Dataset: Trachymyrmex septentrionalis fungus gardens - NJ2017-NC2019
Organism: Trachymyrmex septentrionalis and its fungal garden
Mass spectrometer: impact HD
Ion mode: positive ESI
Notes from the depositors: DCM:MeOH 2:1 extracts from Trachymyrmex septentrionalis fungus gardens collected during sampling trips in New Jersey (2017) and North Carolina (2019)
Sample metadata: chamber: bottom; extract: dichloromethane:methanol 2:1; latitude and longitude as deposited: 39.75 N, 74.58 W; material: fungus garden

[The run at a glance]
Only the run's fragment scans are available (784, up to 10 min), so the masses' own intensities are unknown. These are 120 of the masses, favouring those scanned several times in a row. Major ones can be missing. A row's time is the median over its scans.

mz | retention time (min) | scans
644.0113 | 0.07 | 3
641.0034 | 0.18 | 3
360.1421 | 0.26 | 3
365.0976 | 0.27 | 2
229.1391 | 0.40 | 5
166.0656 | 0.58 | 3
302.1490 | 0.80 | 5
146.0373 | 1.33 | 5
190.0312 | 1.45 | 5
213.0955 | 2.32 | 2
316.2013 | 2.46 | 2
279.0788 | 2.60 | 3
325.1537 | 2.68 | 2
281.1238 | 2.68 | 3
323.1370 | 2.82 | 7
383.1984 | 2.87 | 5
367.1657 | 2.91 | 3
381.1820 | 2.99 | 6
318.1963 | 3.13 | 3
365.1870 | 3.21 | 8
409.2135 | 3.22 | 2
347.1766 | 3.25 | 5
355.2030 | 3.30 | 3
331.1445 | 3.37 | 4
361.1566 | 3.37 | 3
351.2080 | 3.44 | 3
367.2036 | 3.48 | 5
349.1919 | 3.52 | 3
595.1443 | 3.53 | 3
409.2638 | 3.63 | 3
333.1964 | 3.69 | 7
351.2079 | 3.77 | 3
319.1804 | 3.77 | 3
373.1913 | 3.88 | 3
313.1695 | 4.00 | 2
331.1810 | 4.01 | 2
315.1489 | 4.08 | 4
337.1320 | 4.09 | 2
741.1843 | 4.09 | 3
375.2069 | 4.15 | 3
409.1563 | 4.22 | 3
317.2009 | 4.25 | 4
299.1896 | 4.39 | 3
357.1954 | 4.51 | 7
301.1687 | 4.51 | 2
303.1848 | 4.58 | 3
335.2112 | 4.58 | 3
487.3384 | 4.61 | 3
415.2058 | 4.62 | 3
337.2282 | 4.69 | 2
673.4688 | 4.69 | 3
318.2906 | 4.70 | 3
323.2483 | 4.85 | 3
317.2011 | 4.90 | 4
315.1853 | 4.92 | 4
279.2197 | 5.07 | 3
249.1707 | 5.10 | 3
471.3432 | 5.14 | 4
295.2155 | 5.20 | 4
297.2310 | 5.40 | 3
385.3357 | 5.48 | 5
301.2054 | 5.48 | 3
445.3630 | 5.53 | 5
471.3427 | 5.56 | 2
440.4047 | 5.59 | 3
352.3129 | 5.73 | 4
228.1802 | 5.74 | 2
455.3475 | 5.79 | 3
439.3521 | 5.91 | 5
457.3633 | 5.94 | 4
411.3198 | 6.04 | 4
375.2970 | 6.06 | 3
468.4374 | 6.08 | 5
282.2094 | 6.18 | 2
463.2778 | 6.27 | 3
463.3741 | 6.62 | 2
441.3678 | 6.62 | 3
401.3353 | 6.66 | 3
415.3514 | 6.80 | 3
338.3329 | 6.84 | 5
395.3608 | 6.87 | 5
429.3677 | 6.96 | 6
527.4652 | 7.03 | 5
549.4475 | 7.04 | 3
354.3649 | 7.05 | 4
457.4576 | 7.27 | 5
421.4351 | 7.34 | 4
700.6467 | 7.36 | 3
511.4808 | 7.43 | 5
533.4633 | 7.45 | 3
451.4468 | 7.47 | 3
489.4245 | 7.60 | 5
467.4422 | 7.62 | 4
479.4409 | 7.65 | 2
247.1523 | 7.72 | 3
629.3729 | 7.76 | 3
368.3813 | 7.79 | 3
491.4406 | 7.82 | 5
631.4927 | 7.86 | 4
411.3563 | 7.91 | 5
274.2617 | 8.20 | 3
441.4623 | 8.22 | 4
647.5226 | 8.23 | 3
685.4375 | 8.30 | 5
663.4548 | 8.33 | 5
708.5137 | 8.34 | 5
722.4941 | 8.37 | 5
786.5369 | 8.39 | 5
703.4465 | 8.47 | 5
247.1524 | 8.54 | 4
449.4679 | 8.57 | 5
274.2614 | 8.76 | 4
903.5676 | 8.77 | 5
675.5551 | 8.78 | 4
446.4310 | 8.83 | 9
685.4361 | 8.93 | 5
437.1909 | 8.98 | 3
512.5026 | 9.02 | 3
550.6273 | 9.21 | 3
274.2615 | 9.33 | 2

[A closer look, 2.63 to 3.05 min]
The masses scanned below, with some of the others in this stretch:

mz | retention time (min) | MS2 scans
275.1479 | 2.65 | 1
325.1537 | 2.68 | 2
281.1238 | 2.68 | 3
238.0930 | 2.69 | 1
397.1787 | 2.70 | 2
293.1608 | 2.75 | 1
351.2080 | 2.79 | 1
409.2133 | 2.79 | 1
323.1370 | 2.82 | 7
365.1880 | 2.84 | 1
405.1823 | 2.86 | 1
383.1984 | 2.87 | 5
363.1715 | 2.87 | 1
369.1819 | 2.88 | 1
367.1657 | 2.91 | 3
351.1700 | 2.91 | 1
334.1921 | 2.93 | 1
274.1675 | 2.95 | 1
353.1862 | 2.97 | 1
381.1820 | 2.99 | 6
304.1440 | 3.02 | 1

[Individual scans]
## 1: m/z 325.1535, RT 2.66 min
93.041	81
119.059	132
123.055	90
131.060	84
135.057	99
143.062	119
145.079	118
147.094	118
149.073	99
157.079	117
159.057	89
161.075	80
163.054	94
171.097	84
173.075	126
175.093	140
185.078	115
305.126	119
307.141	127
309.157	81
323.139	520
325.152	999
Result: Mass differences fit H2O to 307.141. Low-mass fragments fit 131.060 C8H7N2+. No confident formula. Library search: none.

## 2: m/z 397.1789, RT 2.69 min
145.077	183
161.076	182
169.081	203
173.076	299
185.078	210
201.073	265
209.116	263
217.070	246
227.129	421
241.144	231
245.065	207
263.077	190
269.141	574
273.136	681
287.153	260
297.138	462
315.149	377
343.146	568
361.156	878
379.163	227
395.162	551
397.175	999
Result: Mass differences fit 3 H2O to 343.146. No confident formula. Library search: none.

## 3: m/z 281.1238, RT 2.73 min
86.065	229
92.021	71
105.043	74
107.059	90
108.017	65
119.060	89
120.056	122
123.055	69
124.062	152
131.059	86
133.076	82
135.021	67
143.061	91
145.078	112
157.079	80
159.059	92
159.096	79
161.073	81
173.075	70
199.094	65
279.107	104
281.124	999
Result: Low-mass fragments fit 143.061 C9H7N2+, 123.055 C6H7N2O+, 120.056 C6H6N3+. No confident formula. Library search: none.

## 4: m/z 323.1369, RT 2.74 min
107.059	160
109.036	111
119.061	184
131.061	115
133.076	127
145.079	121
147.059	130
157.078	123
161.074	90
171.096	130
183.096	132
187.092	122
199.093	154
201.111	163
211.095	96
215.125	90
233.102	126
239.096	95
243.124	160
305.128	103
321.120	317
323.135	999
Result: Low-mass fragments fit 131.061 C8H7N2+, 119.061 C7H7N2+. No confident formula. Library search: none.

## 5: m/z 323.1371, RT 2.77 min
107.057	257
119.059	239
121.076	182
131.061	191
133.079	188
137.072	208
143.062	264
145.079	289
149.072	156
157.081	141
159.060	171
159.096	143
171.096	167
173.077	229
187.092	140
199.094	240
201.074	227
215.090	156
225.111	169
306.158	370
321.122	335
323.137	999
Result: Low-mass fragments fit 131.061 C8H7N2+, 121.076 C7H9N2+. No confident formula. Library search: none.

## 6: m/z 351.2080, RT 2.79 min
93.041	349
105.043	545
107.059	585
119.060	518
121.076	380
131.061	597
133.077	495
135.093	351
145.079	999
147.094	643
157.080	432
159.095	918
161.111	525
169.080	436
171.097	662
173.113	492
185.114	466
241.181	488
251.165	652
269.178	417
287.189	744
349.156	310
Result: Low-mass fragments fit 131.061 C8H7N2+, 121.076 C7H9N2+, 119.060 C7H7N2+. No confident formula. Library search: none.

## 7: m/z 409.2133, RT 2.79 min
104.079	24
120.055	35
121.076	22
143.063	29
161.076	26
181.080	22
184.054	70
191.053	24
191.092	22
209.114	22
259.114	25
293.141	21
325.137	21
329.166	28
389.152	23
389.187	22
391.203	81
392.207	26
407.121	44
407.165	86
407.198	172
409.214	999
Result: Tentative composition C24H29N2O4+. This scan alone may not settle the call.

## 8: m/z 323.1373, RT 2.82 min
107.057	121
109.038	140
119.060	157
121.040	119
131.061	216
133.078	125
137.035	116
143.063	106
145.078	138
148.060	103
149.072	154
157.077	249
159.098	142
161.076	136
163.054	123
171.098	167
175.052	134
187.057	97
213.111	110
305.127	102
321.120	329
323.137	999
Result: Mass differences fit H2O to 305.127. Low-mass fragments fit 148.060 C5H10NO4+, 119.060 C7H7N2+. No confident formula. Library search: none.

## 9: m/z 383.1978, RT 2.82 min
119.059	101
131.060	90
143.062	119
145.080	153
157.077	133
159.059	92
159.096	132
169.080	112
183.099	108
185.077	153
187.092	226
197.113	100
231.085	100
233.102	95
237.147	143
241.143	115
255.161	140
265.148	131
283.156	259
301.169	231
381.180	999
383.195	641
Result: Tentative composition C22H27N2O4+.

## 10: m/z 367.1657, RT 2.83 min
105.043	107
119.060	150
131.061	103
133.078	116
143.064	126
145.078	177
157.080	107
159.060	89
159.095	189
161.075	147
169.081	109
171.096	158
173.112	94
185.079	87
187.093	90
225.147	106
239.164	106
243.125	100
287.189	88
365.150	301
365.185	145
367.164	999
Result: Tentative composition C21H23N2O4+.

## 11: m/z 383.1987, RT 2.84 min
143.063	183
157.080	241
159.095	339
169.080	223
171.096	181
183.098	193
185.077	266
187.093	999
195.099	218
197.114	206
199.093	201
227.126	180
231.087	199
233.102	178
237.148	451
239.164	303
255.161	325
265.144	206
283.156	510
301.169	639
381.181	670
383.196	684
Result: Tentative composition C22H27N2O4+.

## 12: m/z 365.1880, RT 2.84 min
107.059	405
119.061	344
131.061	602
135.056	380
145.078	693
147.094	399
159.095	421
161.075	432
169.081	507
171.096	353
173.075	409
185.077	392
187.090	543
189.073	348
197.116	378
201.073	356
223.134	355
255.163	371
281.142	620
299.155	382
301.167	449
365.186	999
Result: Tentative composition C22H25N2O3+. This ion alone may not settle the call. Much of the strong signal is not assigned to this ion.

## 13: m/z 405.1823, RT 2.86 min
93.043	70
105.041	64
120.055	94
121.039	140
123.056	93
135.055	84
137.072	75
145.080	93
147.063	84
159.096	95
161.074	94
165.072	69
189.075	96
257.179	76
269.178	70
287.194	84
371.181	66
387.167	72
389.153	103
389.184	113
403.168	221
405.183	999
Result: Low-mass fragments fit 120.055 C6H6N3+. No confident formula. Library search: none.

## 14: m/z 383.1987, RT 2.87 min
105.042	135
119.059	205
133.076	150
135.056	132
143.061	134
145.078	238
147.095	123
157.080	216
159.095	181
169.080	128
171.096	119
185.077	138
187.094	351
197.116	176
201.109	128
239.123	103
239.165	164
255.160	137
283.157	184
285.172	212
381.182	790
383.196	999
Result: Tentative composition C22H27N2O4+.

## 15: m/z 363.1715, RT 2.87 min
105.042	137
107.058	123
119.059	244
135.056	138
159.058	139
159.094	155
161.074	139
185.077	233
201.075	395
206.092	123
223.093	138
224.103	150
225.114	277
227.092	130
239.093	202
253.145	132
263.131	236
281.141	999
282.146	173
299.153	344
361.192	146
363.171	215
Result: Tentative composition C22H23N2O3+. This ion alone may not settle the call.

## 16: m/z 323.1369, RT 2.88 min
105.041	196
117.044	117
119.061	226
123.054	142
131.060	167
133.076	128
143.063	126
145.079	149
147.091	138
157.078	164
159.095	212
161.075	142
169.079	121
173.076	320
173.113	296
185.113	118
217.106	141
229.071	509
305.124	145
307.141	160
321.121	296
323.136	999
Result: Low-mass fragments fit 131.060 C8H7N2+, 119.061 C7H7N2+. No confident formula. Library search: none.

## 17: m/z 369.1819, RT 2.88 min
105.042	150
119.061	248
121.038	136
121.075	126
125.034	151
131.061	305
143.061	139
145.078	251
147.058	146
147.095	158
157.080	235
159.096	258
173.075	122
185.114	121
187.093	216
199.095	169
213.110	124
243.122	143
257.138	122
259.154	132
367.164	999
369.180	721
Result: Tentative composition C21H25N2O4+. This scan alone may not settle the call.

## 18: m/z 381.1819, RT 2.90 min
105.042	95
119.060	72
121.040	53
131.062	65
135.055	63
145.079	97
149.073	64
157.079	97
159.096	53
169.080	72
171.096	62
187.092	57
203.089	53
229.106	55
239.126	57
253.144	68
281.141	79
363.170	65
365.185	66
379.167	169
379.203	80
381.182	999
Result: Ion C22H25N2O4+, likely [M+H]+ of C22H24N2O4; structure open.

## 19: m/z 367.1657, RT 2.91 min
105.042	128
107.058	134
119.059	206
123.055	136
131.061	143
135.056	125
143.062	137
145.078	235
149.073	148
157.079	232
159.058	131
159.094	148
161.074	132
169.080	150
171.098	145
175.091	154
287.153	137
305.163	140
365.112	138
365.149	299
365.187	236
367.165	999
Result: Tentative composition C21H23N2O4+.

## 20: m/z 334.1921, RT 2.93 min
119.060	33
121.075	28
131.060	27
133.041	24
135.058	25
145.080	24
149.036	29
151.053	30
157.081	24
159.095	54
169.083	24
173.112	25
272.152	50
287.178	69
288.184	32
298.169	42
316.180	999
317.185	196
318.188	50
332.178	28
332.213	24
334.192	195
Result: Mass differences fit H2O to 316.180. Formula candidates: C21H24N3O+ 0.77. If right, neutral C21H23N3O, [M+H]+. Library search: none.

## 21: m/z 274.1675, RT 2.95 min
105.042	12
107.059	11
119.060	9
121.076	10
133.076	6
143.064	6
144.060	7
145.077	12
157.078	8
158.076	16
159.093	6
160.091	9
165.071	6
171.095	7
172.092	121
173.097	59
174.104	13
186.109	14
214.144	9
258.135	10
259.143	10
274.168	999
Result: Low-mass fragments fit 121.076 C7H9N2+, 119.060 C7H7N2+. No confident formula. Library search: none.

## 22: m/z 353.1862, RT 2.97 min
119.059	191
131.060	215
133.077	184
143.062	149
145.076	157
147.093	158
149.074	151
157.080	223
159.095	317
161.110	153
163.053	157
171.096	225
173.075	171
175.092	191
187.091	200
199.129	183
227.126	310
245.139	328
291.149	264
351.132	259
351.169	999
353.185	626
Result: Tentative composition C21H25N2O3+. This scan alone may not settle the call.

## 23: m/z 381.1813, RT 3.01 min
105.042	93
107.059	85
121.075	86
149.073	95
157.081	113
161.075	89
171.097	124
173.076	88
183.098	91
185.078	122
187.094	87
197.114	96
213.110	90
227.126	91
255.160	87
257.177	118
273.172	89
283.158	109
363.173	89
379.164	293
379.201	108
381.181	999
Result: Tentative composition C22H25N2O4+.

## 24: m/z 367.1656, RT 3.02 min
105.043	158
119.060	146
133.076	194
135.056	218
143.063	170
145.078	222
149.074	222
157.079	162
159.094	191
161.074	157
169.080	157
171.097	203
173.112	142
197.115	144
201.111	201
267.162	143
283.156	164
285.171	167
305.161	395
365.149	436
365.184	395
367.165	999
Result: Tentative composition C21H23N2O4+. This scan alone may not settle the call.

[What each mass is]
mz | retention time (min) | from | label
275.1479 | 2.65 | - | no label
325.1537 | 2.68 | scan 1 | no label
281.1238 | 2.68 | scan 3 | no label
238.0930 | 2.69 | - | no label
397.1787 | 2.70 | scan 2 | no label
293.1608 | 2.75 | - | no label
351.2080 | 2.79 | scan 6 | no label
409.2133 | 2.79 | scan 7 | tentatively C24H29N2O4+
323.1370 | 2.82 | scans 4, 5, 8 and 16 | no label
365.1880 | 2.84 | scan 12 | tentatively C22H25N2O3+ (the spectrum may be mixed)
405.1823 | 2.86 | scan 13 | no label
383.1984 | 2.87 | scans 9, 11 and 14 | tentatively C22H27N2O4+
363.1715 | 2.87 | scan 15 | tentatively C22H23N2O3+
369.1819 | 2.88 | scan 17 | tentatively C21H25N2O4+
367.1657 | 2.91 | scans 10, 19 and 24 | tentatively C21H23N2O4+
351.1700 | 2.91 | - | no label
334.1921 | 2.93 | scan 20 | no label
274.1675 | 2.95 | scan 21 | no label
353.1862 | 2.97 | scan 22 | tentatively C21H25N2O3+
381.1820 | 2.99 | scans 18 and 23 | probably C22H24N2O4 [M+H]+
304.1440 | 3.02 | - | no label